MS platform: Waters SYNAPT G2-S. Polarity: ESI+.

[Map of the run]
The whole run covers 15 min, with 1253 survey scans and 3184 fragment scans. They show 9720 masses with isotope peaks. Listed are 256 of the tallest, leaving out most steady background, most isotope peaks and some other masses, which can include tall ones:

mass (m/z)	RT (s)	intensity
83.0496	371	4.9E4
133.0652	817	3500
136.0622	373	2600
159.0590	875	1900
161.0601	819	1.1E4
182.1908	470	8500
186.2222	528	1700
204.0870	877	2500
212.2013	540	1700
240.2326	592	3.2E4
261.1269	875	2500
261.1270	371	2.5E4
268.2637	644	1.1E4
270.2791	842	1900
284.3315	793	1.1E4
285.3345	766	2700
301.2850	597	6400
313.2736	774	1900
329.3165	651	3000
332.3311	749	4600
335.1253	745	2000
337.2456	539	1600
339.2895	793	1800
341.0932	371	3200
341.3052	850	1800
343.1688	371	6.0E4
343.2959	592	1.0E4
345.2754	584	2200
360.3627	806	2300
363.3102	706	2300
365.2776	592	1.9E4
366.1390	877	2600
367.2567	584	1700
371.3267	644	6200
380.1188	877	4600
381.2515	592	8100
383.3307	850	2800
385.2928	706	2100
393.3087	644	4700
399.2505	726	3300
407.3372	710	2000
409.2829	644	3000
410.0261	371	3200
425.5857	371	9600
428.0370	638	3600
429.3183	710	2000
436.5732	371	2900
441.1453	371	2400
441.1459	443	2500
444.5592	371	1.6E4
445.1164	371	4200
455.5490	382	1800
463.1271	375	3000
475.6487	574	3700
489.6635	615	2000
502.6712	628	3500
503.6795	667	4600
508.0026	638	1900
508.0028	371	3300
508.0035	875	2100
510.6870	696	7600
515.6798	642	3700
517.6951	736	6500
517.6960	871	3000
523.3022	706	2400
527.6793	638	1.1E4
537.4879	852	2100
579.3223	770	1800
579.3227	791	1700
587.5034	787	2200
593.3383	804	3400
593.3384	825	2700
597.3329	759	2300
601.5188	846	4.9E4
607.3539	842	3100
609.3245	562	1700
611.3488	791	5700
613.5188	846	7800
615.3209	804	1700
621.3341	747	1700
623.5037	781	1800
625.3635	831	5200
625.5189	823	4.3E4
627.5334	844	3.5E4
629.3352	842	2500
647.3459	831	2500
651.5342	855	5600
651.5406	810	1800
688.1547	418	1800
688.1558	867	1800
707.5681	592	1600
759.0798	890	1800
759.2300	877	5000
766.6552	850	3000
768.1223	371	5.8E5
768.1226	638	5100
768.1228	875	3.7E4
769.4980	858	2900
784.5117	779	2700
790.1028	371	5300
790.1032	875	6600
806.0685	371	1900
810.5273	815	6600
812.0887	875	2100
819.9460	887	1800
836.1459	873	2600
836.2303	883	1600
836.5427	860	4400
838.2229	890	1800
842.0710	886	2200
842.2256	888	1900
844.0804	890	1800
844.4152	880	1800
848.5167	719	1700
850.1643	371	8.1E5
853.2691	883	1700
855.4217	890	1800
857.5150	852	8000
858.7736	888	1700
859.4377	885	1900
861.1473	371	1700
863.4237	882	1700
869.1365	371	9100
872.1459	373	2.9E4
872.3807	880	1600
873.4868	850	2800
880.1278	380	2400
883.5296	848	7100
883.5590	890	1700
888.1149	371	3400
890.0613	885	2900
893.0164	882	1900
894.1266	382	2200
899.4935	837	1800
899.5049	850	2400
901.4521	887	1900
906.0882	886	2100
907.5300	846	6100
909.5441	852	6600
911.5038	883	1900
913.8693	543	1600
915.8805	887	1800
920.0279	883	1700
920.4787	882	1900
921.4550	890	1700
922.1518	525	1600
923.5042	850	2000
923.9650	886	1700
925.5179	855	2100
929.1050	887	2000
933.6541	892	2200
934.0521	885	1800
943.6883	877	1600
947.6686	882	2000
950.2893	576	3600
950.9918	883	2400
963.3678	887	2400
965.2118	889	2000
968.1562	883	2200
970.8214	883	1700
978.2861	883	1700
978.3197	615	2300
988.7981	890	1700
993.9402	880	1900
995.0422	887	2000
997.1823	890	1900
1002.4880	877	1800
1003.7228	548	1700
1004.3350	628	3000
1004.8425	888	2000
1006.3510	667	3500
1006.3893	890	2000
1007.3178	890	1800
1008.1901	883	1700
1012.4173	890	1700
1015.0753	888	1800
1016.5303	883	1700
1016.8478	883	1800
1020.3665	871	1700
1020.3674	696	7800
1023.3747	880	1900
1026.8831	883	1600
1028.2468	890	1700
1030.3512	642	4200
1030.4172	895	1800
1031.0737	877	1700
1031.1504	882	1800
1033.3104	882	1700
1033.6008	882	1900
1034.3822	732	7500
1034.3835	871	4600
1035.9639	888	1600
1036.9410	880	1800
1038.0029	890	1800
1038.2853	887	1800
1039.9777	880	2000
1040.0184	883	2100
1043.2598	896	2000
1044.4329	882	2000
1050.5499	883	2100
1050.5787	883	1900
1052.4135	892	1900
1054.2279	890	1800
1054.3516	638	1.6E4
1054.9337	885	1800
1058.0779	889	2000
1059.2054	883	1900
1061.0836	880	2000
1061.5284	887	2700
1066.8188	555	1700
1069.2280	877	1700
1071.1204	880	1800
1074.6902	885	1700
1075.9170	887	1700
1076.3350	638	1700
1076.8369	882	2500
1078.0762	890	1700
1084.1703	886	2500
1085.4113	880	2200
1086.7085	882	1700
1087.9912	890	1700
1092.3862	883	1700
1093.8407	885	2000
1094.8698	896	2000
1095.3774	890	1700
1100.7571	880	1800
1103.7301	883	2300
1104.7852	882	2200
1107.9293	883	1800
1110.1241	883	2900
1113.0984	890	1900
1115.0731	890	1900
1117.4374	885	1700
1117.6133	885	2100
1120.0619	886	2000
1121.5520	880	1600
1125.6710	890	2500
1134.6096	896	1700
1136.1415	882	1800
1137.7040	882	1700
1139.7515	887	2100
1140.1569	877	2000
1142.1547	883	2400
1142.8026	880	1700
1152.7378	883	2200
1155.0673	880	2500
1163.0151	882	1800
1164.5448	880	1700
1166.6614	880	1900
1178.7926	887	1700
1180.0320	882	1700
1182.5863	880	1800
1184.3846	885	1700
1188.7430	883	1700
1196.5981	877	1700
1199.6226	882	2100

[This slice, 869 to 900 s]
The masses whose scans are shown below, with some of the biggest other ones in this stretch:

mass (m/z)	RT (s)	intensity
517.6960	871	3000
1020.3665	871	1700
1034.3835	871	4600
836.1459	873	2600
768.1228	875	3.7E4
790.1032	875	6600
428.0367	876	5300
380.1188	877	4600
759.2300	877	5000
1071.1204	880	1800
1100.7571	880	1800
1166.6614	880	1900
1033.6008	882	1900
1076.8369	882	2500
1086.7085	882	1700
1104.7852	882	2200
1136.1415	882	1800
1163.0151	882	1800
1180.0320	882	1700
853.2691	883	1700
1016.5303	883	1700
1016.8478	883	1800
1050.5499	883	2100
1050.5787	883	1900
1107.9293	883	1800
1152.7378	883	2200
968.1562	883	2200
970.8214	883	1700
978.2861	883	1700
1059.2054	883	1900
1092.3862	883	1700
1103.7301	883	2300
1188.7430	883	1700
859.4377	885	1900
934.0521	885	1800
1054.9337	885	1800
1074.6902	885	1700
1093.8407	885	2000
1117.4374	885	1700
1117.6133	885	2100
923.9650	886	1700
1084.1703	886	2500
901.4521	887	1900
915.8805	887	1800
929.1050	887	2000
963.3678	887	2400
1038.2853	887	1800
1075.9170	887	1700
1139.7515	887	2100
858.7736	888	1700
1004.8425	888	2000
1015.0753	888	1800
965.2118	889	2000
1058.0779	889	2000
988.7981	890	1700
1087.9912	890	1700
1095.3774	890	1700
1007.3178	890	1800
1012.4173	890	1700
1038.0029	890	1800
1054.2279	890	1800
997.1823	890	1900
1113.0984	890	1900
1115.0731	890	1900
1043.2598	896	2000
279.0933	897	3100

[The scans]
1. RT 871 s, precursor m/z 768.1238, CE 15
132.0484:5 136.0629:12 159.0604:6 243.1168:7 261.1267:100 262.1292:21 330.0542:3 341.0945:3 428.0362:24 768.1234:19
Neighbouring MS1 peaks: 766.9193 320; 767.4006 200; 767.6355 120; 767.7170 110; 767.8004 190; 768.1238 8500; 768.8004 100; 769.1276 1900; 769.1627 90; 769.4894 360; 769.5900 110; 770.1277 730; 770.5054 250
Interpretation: [M+H]+ of C21H36N7O16P3S: Coenzyme a, CC(C)(COP(=O)(O)OP(=O)(O)OCC1OC(n2cnc3c(N)ncnc32)C(O)C1OP(=O)(O)O)C(O)C(=O)NCCC(=O)NCCS, or an isomer much like it. Estimated probability 0.96. Likely class: Purine nucleotides.
Chance of each structure for C21H36N7O16P3S [M+H]+:
Coenzyme a, CC(C)(COP(=O)(O)OP(=O)(O)OCC1OC(n2cnc3c(N)ncnc32)C(O)C1OP(=O)(O)O)C(O)C(=O)NCCC(=O)NCCS 0.47
other 0.53
Fragment ions:
132.0484: C5H10NOS+
768.1234: precursor

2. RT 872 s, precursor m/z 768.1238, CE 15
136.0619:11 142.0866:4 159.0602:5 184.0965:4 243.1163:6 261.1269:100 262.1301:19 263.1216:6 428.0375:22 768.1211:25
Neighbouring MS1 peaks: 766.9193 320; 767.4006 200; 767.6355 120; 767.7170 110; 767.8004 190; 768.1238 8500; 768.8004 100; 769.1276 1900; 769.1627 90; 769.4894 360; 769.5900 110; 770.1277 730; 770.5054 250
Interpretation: C21H37N7O16P3S+; most likely C21H36N7O16P3S as [M+H]+. No structure assigned. Estimated probability 0.98. Likely class: Purine nucleotides.
Fragment ions:
142.0866: C7H12NO2+
768.1211: precursor

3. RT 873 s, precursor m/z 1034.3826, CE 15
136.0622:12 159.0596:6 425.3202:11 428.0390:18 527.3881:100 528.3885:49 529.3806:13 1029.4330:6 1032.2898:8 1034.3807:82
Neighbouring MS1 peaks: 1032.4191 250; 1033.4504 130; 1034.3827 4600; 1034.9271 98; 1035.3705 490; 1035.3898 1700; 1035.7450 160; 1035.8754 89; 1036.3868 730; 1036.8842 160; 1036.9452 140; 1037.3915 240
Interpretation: The ion is C39H71N7O17P3S+. Some main peaks are unassigned, so the spectrum may be mixed.

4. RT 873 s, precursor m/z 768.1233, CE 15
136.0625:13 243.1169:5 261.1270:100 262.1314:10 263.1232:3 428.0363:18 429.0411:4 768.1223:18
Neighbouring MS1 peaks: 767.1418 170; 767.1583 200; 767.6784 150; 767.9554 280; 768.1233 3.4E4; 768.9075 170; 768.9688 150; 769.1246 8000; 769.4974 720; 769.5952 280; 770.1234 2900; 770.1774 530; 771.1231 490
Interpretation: C21H37N7O16P3S+; most likely C21H36N7O16P3S as [M+H]+. No structure assigned. Estimated probability 0.98. Likely class: Purine nucleotides.

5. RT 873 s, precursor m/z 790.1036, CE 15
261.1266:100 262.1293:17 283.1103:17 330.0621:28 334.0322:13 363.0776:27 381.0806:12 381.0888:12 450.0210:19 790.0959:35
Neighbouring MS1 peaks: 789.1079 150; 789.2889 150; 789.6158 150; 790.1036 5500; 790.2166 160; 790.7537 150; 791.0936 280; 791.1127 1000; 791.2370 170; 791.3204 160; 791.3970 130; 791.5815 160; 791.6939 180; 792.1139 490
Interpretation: Elutes with scan 1, and together they fit one molecule, C21H36N7O16P3S, as [M+H]+ there and [M+Na]+ here. [M+Na]+ of C21H36N7O16P3S; best candidate, uncertain: Coenzyme a, CC(C)(COP(=O)(O)OP(=O)(O)OCC1OC(n2cnc3c(N)ncnc32)C(O)C1OP(=O)(O)O)C(O)C(=O)NCCC(=O)NCCS. Estimated probability 0.56.
Chance of each structure for C21H36N7O16P3S [M+Na]+:
Coenzyme a, CC(C)(COP(=O)(O)OP(=O)(O)OCC1OC(n2cnc3c(N)ncnc32)C(O)C1OP(=O)(O)O)C(O)C(=O)NCCC(=O)NCCS 0.56
CC(C)(COP(=O)(O)OP(=O)(O)OCC1OC(n2cnc3c(N)ncnc32)C(OP(=O)(O)O)C1O)C(O)C(=O)NCCC(=O)NCCS 0.26
other 0.18

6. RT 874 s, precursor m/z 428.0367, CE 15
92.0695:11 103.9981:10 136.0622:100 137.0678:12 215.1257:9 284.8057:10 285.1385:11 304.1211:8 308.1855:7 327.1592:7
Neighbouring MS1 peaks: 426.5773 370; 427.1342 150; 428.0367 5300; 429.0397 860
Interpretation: Ion formula probably C10H16N5O10P2+. Estimated probability 0.90. Likely class: Purine nucleotides.
Chance of each structure for C10H15N5O10P2 [M+H]+:
Adenosine 5'-diphosphate, Nc1ncnc2c1ncn2C1OC(COP(=O)(O)OP(=O)(O)O)C(O)C1O 0.06
Adenosine 3',5'-diphosphate, Nc1ncnc2c1ncn2C1OC(COP(=O)(O)O)C(OP(=O)(O)O)C1O 0.04
adenosine-2'-5'-diphosphate, Nc1ncnc2c1ncn2C1OC(COP(=O)(O)O)C(O)C1OP(=O)(O)O 0.03
other 0.87
Fragment ions:
92.0695: C3H10NO2+
103.9981: C2H2NO4+

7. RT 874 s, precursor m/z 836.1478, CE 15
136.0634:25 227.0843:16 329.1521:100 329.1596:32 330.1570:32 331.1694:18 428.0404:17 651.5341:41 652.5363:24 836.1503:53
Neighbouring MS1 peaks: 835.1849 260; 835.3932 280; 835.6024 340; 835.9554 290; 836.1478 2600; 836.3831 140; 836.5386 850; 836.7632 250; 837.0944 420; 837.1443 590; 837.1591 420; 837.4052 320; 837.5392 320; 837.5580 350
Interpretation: [M+H]+ of C25H40N7O17P3S; probably 2,3-butenoyl CoA, CC=CC(=O)SCCNC(=O)CCNC(=O)C(O)C(C)(C)COP(=O)(O)OP(=O)(O)OCC1OC(n2cnc3c(N)ncnc32)C(O)C1OP(=O)(O)O or a near isomer. Estimated probability 0.81. Likely class: Fatty Acyls. The spectrum may be mixed.
Chance of each structure for C25H40N7O17P3S [M+H]+:
2,3-butenoyl CoA, CC=CC(=O)SCCNC(=O)CCNC(=O)C(O)C(C)(C)COP(=O)(O)OP(=O)(O)OCC1OC(n2cnc3c(N)ncnc32)C(O)C1OP(=O)(O)O 0.43
methacrylyl-CoA, C=C(C)C(=O)SCCNC(=O)CCNC(=O)C(O)C(C)(C)COP(=O)(O)OP(=O)(O)OCC1OC(n2cnc3c(N)ncnc32)C(O)C1OP(=O)(O)O 0.26
Cyclopropanecarboxyl-CoA, CC(C)(COP(=O)(O)OP(=O)(O)OCC1OC(n2cnc3c(N)ncnc32)C(O)C1OP(=O)(O)O)C(O)C(=O)NCCC(=O)NCCSC(=O)C1CC1 0.05
CC=CC(=O)SCCNC(=O)CCNC(=O)C(O)C(C)(C)COP(=O)(O)OP(=O)(O)OCC1OC(n2cnc3c(N)ncnc32)C(OP(=O)(O)O)C1O 0.04
other 0.22

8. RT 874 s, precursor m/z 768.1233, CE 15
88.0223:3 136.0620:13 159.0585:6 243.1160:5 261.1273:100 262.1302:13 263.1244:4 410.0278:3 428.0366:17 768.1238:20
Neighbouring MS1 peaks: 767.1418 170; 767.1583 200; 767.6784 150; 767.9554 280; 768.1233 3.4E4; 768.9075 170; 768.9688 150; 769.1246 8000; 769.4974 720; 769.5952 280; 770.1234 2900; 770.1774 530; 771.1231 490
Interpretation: C21H37N7O16P3S+; most likely C21H36N7O16P3S as [M+H]+. No structure assigned. Estimated probability 0.98. Likely class: Purine nucleotides.
Fragment ions:
159.0585: C6H11N2OS+
768.1238: precursor

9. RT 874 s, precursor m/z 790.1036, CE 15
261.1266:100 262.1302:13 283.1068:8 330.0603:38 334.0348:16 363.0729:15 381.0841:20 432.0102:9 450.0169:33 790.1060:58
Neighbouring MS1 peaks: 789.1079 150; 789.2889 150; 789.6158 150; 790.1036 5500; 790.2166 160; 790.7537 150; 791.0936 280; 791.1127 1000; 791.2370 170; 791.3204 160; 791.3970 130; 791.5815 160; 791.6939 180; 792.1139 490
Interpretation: Appears at about the same time as scan 1, and the two masses fit one molecule, C21H36N7O16P3S, as [M+H]+ there and [M+Na]+ here. Likely Coenzyme a, CC(C)(COP(=O)(O)OP(=O)(O)OCC1OC(n2cnc3c(N)ncnc32)C(O)C1OP(=O)(O)O)C(O)C(=O)NCCC(=O)NCCS (C21H36N7O16P3S, [M+Na]+). Estimated probability 0.83.
Chance of each structure for C21H36N7O16P3S [M+Na]+:
Coenzyme a, CC(C)(COP(=O)(O)OP(=O)(O)OCC1OC(n2cnc3c(N)ncnc32)C(O)C1OP(=O)(O)O)C(O)C(=O)NCCC(=O)NCCS 0.83
CC(C)(COP(=O)(O)OP(=O)(O)OCC1OC(n2cnc3c(N)ncnc32)C(OP(=O)(O)O)C1O)C(O)C(=O)NCCC(=O)NCCS 0.04
other 0.13

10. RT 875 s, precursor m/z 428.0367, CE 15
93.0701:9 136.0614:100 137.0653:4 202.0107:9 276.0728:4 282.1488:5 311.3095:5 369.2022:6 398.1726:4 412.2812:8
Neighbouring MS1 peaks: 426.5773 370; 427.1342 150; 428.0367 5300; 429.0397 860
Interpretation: The ion is C10H16N5O10P2+. Estimated probability 0.97. Likely class: Purine nucleotides.
Chance of each structure for C10H15N5O10P2 [M+H]+:
Adenosine 5'-diphosphate, Nc1ncnc2c1ncn2C1OC(COP(=O)(O)OP(=O)(O)O)C(O)C1O 0.19
Adenosine 3',5'-diphosphate, Nc1ncnc2c1ncn2C1OC(COP(=O)(O)O)C(OP(=O)(O)O)C1O 0.03
Nc1ncnc2c1ncn2C1OC(CO)C(O)C1OP(=O)(O)OP(=O)(O)O 0.03
other 0.75
Fragment ions:
93.0701: C7H9+
276.0728: C9H15N3O5P+ (CHN2O5P lost)

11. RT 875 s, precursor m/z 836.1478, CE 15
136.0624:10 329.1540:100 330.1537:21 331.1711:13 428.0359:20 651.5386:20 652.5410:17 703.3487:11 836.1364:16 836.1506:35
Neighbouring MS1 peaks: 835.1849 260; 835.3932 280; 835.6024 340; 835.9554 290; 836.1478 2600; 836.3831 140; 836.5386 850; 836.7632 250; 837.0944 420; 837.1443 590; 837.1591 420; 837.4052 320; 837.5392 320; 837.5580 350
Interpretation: [M+H]+ of C25H40N7O17P3S: 2,3-butenoyl CoA, CC=CC(=O)SCCNC(=O)CCNC(=O)C(O)C(C)(C)COP(=O)(O)OP(=O)(O)OCC1OC(n2cnc3c(N)ncnc32)C(O)C1OP(=O)(O)O, or an isomer much like it. Estimated probability 1.00. Likely class: Fatty Acyls.

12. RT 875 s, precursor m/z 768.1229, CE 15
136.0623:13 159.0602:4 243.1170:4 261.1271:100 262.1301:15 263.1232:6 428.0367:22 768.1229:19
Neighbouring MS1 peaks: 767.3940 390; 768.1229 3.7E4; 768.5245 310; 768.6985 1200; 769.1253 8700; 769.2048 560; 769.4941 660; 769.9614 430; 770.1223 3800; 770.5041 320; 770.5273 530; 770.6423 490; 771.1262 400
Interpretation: C21H37N7O16P3S+; most likely C21H36N7O16P3S as [M+H]+. No structure assigned. Estimated probability 0.96. Likely class: Purine nucleotides.

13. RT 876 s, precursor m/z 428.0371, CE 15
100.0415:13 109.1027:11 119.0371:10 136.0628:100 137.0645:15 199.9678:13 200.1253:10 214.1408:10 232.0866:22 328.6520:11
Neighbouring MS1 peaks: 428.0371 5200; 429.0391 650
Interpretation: Tentatively Adenosine 5'-diphosphate, Nc1ncnc2c1ncn2C1OC(COP(=O)(O)OP(=O)(O)O)C(O)C1O or a related isomer (C10H15N5O10P2, [M+H]+). Estimated probability 0.52.
Chance of each structure for C10H15N5O10P2 [M+H]+:
Adenosine 5'-diphosphate, Nc1ncnc2c1ncn2C1OC(COP(=O)(O)OP(=O)(O)O)C(O)C1O 0.09
adenosine-2'-5'-diphosphate, Nc1ncnc2c1ncn2C1OC(COP(=O)(O)O)C(O)C1OP(=O)(O)O 0.04
other 0.87

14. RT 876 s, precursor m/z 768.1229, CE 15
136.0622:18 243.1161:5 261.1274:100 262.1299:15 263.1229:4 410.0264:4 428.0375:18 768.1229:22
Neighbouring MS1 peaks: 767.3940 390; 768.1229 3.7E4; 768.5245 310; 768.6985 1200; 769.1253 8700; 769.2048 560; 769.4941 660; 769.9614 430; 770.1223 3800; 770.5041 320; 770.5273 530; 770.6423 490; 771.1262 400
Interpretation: C21H37N7O16P3S+; most likely C21H36N7O16P3S as [M+H]+. No structure assigned. Estimated probability 0.98.

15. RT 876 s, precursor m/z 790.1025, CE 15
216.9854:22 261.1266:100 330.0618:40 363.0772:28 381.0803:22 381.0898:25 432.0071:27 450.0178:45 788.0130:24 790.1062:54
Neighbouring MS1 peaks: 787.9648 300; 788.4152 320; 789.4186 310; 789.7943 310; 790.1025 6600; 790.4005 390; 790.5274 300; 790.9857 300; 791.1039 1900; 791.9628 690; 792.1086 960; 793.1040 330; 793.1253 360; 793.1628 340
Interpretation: Comes out with scan 1, and the two masses fit one molecule, C21H36N7O16P3S, as [M+H]+ there and [M+Na]+ here. [M+Na]+ of C21H36N7O16P3S; best candidate, uncertain: Coenzyme a, CC(C)(COP(=O)(O)OP(=O)(O)OCC1OC(n2cnc3c(N)ncnc32)C(O)C1OP(=O)(O)O)C(O)C(=O)NCCC(=O)NCCS. Estimated probability 0.62.
Chance of each structure for C21H36N7O16P3S [M+Na]+:
Coenzyme a, CC(C)(COP(=O)(O)OP(=O)(O)OCC1OC(n2cnc3c(N)ncnc32)C(O)C1OP(=O)(O)O)C(O)C(=O)NCCC(=O)NCCS 0.62
CC(C)(COP(=O)(O)OP(=O)(O)OCC1OC(n2cnc3c(N)ncnc32)C(OP(=O)(O)O)C1O)C(O)C(=O)NCCC(=O)NCCS 0.08
other 0.30

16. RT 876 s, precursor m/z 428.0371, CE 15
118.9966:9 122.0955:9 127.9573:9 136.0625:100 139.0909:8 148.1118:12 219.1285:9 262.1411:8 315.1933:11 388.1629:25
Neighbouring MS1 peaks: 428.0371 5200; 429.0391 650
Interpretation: Ion formula probably C10H16N5O10P2+. Estimated probability 0.53.
Chance of each structure for C10H15N5O10P2 [M+H]+:
Adenosine 5'-diphosphate, Nc1ncnc2c1ncn2C1OC(COP(=O)(O)OP(=O)(O)O)C(O)C1O 0.06
adenosine-2'-5'-diphosphate, Nc1ncnc2c1ncn2C1OC(COP(=O)(O)O)C(O)C1OP(=O)(O)O 0.03
Adenosine 3',5'-diphosphate, Nc1ncnc2c1ncn2C1OC(COP(=O)(O)O)C(OP(=O)(O)O)C1O 0.03
other 0.88
Fragment ions:
118.9966: C3H3O5+
122.0955: C8H12N+

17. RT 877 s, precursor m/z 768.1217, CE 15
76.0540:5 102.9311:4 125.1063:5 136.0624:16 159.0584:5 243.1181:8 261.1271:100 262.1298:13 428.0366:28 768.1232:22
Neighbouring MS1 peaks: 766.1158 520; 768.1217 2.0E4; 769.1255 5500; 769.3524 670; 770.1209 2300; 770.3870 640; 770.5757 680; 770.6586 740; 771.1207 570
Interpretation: [M+H]+ of C21H36N7O16P3S: Coenzyme a, CC(C)(COP(=O)(O)OP(=O)(O)OCC1OC(n2cnc3c(N)ncnc32)C(O)C1OP(=O)(O)O)C(O)C(=O)NCCC(=O)NCCS, or an isomer much like it. Estimated probability 0.93.
Chance of each structure for C21H36N7O16P3S [M+H]+:
Coenzyme a, CC(C)(COP(=O)(O)OP(=O)(O)OCC1OC(n2cnc3c(N)ncnc32)C(O)C1OP(=O)(O)O)C(O)C(=O)NCCC(=O)NCCS 0.46
other 0.54
Fragment ions:
125.1063: C7H13N2+
159.0584: C6H11N2OS+
768.1232: precursor

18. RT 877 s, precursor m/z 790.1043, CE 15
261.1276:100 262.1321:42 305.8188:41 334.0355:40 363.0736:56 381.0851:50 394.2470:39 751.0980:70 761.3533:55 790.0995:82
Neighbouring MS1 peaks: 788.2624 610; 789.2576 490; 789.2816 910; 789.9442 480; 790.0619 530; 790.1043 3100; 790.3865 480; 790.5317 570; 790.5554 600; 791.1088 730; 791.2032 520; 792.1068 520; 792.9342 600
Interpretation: Comes out with scan 1, and together they fit one molecule, C21H36N7O16P3S, as [M+H]+ there and [M+Na]+ here. [M+Na]+ of C21H36N7O16P3S; best candidate, uncertain: Coenzyme a, CC(C)(COP(=O)(O)OP(=O)(O)OCC1OC(n2cnc3c(N)ncnc32)C(O)C1OP(=O)(O)O)C(O)C(=O)NCCC(=O)NCCS. Estimated probability 0.62. The spectrum may be mixed.
Chance of each structure for C21H36N7O16P3S [M+Na]+:
Coenzyme a, CC(C)(COP(=O)(O)OP(=O)(O)OCC1OC(n2cnc3c(N)ncnc32)C(O)C1OP(=O)(O)O)C(O)C(=O)NCCC(=O)NCCS 0.62
other 0.38

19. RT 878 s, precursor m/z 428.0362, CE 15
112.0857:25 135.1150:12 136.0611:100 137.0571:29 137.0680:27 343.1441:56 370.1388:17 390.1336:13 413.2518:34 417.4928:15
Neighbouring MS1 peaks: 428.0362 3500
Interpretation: Ion formula probably C10H16N5O10P2+. Estimated probability 0.76.
Fragment ions:
112.0857: C5H10N3+

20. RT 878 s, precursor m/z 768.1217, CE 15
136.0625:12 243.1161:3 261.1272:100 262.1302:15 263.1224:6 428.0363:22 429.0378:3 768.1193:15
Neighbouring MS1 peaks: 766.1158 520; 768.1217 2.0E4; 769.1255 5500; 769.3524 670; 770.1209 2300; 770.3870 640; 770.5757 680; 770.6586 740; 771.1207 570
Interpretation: C21H37N7O16P3S+; most likely C21H36N7O16P3S as [M+H]+. No structure assigned. Estimated probability 0.96. Likely class: Purine nucleotides.

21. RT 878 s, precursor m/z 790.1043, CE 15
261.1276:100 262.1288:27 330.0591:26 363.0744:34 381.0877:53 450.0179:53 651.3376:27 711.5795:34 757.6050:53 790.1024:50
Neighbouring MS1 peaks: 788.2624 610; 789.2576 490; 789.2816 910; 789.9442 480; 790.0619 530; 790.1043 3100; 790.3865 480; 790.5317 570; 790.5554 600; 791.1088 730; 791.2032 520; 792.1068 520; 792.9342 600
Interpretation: Appears at about the same time as scan 1, and the two masses fit one molecule, C21H36N7O16P3S, as [M+H]+ there and [M+Na]+ here. [M+Na]+ of C21H36N7O16P3S; best candidate, uncertain: Coenzyme a, CC(C)(COP(=O)(O)OP(=O)(O)OCC1OC(n2cnc3c(N)ncnc32)C(O)C1OP(=O)(O)O)C(O)C(=O)NCCC(=O)NCCS. The spectrum may be mixed.

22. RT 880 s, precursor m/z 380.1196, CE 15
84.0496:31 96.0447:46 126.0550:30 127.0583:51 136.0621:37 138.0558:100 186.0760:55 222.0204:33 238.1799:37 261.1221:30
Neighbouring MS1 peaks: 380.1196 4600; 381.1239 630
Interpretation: C14H22NO11+; most likely C14H21NO11 as [M+H]+. No structure assigned. Estimated probability 0.74. Likely class: Organooxygen compounds.
Fragment ions:
96.0447: C5H6NO+
126.0550: C6H8NO2+
138.0558: C7H8NO2+
186.0760: C8H12NO4+ (C6H10O7 lost)

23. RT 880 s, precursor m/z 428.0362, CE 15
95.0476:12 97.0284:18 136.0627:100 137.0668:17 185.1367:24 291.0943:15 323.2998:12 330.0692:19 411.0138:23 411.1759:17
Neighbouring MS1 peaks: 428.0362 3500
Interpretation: The ion is C10H16N5O10P2+. Estimated probability 0.93.
Chance of each structure for C10H15N5O10P2 [M+H]+:
Adenosine 3',5'-diphosphate, Nc1ncnc2c1ncn2C1OC(COP(=O)(O)O)C(OP(=O)(O)O)C1O 0.17
adenosine-2'-5'-diphosphate, Nc1ncnc2c1ncn2C1OC(COP(=O)(O)O)C(O)C1OP(=O)(O)O 0.07
Adenosine 5'-diphosphate, Nc1ncnc2c1ncn2C1OC(COP(=O)(O)OP(=O)(O)O)C(O)C1O 0.05
other 0.71
Fragment ions:
97.0284: C5H5O2+
291.0943: C9H15N4O7+ (CHNO3P2 lost)

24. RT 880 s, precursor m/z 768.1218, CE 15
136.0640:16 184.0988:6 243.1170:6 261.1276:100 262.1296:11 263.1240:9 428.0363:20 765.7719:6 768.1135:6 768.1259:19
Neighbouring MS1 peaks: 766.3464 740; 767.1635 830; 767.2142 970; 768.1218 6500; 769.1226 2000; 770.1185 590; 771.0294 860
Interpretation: [M+H]+ of C21H36N7O16P3S: Coenzyme a, CC(C)(COP(=O)(O)OP(=O)(O)OCC1OC(n2cnc3c(N)ncnc32)C(O)C1OP(=O)(O)O)C(O)C(=O)NCCC(=O)NCCS, or an isomer much like it. Estimated probability 0.93.
Chance of each structure for C21H36N7O16P3S [M+H]+:
Coenzyme a, CC(C)(COP(=O)(O)OP(=O)(O)OCC1OC(n2cnc3c(N)ncnc32)C(O)C1OP(=O)(O)O)C(O)C(=O)NCCC(=O)NCCS 0.45
other 0.55

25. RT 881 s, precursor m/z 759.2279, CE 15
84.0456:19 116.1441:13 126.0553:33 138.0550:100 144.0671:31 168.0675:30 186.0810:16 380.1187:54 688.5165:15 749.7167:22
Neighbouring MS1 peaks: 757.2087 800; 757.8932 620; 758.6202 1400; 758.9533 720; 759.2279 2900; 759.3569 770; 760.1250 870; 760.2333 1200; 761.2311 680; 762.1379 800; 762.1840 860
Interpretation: Elutes with scan 22, and the two masses fit one molecule, C14H21NO11, as [M+H]+ there and [2M+H]+ here. The ion is then C28H43N2O22+.
Fragment ions:
84.0456: C4H6NO+
116.1441: C7H18N+
126.0553: C6H8NO2+
138.0550: C7H8NO2+
380.1187: C14H22NO11+

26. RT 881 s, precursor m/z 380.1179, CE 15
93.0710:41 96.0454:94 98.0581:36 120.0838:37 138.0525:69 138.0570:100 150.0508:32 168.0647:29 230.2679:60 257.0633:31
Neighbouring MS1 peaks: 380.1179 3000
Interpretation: Ion formula probably C14H22NO11+. Estimated probability 0.50.
Chance of each structure for C14H21NO11 [M+H]+:
CC(=O)NC1C(O)OC(CO)C(O)C1OC1OC(C(=O)O)=CC(O)C1O 0.39
CC(=O)NC1C(O)OC(CO)C(OC2OC(C(=O)O)=CC(O)C2O)C1O 0.03
other 0.58
Fragment ions:
93.0710: C7H9+
96.0454: C5H6NO+
98.0581: C5H8NO+
168.0647: C8H10NO3+
257.0633: C11H13O7+ (C3H9NO4 lost)

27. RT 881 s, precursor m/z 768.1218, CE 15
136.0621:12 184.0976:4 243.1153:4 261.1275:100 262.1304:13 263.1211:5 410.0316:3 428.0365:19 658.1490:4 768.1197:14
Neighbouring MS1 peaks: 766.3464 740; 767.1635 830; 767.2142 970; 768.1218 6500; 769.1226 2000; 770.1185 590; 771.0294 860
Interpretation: [M+H]+ of C21H36N7O16P3S: Coenzyme a, CC(C)(COP(=O)(O)OP(=O)(O)OCC1OC(n2cnc3c(N)ncnc32)C(O)C1OP(=O)(O)O)C(O)C(=O)NCCC(=O)NCCS, or an isomer much like it. Estimated probability 0.95.
Chance of each structure for C21H36N7O16P3S [M+H]+:
Coenzyme a, CC(C)(COP(=O)(O)OP(=O)(O)OCC1OC(n2cnc3c(N)ncnc32)C(O)C1OP(=O)(O)O)C(O)C(=O)NCCC(=O)NCCS 0.46
other 0.54

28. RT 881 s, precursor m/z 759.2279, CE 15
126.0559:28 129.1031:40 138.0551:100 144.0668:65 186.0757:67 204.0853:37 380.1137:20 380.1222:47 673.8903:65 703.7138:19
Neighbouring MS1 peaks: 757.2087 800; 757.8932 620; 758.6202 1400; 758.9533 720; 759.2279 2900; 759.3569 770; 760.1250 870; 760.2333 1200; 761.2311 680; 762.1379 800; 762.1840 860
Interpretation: Comes out with scan 22, and together they fit one molecule, C14H21NO11, as [M+H]+ there and [2M+H]+ here. That would make the ion C28H43N2O22+.
Chance of each structure:
beta-GlcpA-(1->3)-GlcpNAc-(1->4)-GlcpA-(1->3)-GlcpNAc, CC(=O)NC1C(O)OC(CO)C(O)C1OC1OC(C(=O)O)C(OC2OC(CO)C(O)C(OC3OC(C(=O)O)C(O)C(O)C3O)C2NC(C)=O)C(O)C1O as [M+H-H2O]+ 0.18
CC(=O)NC1C(O)OC(CO)C(O)C1OC1OC(C(=O)O)C(OC2OC(CO)C(O)C(OC3OC(C(=O)O)=CC(O)C3O)C2NC(C)=O)C(O)C1O as [M+H]+ 0.12
CC(=O)NC1C(O)OC(CO)C(OC2OC(C(=O)O)C(OC3OC(CO)C(OC4OC(C(=O)O)=CC(O)C4O)C(O)C3NC(C)=O)C(O)C2O)C1O as [M+H]+ 0.05
other 0.65
Fragment ions:
126.0559: C6H8NO2+
129.1031: C6H13N2O+
138.0551: C7H8NO2+
186.0757: C8H12NO4+
204.0853: C8H14NO5+

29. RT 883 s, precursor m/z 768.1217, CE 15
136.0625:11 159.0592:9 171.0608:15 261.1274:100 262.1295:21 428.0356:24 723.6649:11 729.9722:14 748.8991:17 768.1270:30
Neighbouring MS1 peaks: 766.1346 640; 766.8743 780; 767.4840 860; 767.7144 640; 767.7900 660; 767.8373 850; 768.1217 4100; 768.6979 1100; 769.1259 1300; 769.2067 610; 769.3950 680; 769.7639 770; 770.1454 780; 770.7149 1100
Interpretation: [M+H]+ of C21H36N7O16P3S: Coenzyme a, CC(C)(COP(=O)(O)OP(=O)(O)OCC1OC(n2cnc3c(N)ncnc32)C(O)C1OP(=O)(O)O)C(O)C(=O)NCCC(=O)NCCS, or an isomer much like it. Estimated probability 1.00. Likely class: Purine nucleotides.
Chance of each structure for C21H36N7O16P3S [M+H]+:
Coenzyme a, CC(C)(COP(=O)(O)OP(=O)(O)OCC1OC(n2cnc3c(N)ncnc32)C(O)C1OP(=O)(O)O)C(O)C(=O)NCCC(=O)NCCS 0.45
CC(C)(COP(=O)(O)OP(=O)(O)OCC1OC(n2cnc3c(N)ncnc32)C(OP(=O)(O)O)C1O)C(O)C(=O)NCCC(=O)NCCS 0.24
CC(C)(CC(O)C(=O)NCCC(=O)NCCS)OP(=O)(O)OP(=O)(O)OCC1OC(n2cnc3c(N)ncnc32)C(O)C1OP(=O)(O)O 0.14
CC(C)(COP(=O)(OCC1OC(n2cnc3c(N)ncnc32)C(O)C1OP(=O)(O)O)OP(=O)(O)O)C(O)C(=O)NCCC(=O)NCCS 0.08
other 0.09
Fragment ions:
159.0592: C6H11N2OS+
768.1270: precursor

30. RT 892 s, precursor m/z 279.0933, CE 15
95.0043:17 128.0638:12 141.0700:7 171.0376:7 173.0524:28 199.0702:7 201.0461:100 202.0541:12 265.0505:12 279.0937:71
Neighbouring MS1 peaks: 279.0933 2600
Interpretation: [M+H]+ of C18H15OP: Triphenylphosphine oxide, O=P(c1ccccc1)(c1ccccc1)c1ccccc1. Estimated probability 1.00.
Chance of each structure for C18H15OP [M+H]+:
Triphenylphosphine oxide, O=P(c1ccccc1)(c1ccccc1)c1ccccc1 1.00
other 0.00
Fragment ions:
201.0461: C12H10OP+ (*P(=O)(c1ccccc1)c1ccccc1)
279.0937: precursor

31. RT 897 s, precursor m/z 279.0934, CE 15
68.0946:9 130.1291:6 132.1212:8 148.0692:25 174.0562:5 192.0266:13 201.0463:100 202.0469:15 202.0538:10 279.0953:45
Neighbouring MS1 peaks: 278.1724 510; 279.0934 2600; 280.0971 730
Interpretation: [M+H]+ of C18H15OP: Triphenylphosphine oxide, O=P(c1ccccc1)(c1ccccc1)c1ccccc1. Estimated probability 1.00.
Chance of each structure for C18H15OP [M+H]+:
Triphenylphosphine oxide, O=P(c1ccccc1)(c1ccccc1)c1ccccc1 1.00
other 0.00
Fragment ions:
201.0463: C12H10OP+ (*P(=O)(c1ccccc1)c1ccccc1)
279.0953: precursor

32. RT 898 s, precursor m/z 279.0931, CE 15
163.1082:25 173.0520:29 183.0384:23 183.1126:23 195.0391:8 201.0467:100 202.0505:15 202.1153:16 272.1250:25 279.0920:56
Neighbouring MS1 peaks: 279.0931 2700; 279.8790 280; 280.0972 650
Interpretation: [M+H]+ of C18H15OP: Triphenylphosphine oxide, O=P(c1ccccc1)(c1ccccc1)c1ccccc1. Estimated probability 1.00. Likely class: Benzene and substituted derivatives.
Chance of each structure for C18H15OP [M+H]+:
Triphenylphosphine oxide, O=P(c1ccccc1)(c1ccccc1)c1ccccc1 1.00
other 0.00
Fragment ions:
201.0467: C12H10OP+ (*P(=O)(c1ccccc1)c1ccccc1)
279.0920: precursor

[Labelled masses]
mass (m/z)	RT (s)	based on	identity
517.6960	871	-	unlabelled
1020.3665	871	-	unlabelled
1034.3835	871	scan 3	probably C39H71N7O17P3S+ (the spectrum may be mixed)
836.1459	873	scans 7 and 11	likely 2,3-butenoyl CoA or an isomer, C25H40N7O17P3S [M+H]+ (the spectrum may be mixed)
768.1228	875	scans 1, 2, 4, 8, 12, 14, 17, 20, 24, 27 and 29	Coenzyme a or an isomer, C21H36N7O16P3S [M+H]+
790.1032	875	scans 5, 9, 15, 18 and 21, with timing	probably [M+Na]+ of the molecule that gives 768.1228 (Coenzyme a or an isomer)
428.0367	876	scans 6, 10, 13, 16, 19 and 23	tentatively Adenosine 5'-diphosphate or an isomer, C10H15N5O10P2 [M+H]+
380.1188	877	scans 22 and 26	probably C14H21NO11 [M+H]+
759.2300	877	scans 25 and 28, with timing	probably [2M+H]+ of the molecule that gives 380.1188 (C14H21NO11)
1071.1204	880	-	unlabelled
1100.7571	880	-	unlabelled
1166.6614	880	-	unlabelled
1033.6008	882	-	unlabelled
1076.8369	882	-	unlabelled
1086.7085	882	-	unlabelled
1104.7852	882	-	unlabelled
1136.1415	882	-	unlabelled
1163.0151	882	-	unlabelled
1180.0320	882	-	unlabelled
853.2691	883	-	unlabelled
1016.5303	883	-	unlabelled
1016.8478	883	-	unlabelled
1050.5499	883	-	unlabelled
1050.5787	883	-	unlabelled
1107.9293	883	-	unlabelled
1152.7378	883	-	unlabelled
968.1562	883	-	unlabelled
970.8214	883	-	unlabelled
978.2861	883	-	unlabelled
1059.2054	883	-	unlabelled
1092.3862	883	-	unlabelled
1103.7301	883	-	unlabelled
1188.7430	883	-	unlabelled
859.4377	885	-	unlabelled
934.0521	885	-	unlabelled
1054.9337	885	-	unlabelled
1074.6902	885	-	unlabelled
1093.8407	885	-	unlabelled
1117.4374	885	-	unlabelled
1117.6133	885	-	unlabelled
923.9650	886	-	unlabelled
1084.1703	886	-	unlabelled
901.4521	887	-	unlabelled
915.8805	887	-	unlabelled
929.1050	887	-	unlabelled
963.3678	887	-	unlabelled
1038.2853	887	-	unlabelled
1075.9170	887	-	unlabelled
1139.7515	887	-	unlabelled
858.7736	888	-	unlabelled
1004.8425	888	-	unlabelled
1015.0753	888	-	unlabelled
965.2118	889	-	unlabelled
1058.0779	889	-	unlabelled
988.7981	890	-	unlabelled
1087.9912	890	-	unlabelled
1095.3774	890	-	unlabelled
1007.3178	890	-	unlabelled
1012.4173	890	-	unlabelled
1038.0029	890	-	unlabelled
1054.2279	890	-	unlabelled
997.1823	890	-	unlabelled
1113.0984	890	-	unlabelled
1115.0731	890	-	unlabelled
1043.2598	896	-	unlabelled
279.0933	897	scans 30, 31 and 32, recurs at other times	Triphenylphosphine oxide, C18H15OP [M+H]+, usually a lab contaminant (perhaps background, or a peak's tail)

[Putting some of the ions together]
- At 875 s, 2 masses probably come from one molecule, Coenzyme a or an isomer (C21H36N7O16P3S): 768.1228 [M+H]+ and 790.1032 [M+Na]+.
- At 877 s, 2 masses probably come from one molecule, C14H21NO11: 380.1188 [M+H]+ and 759.2300 [2M+H]+.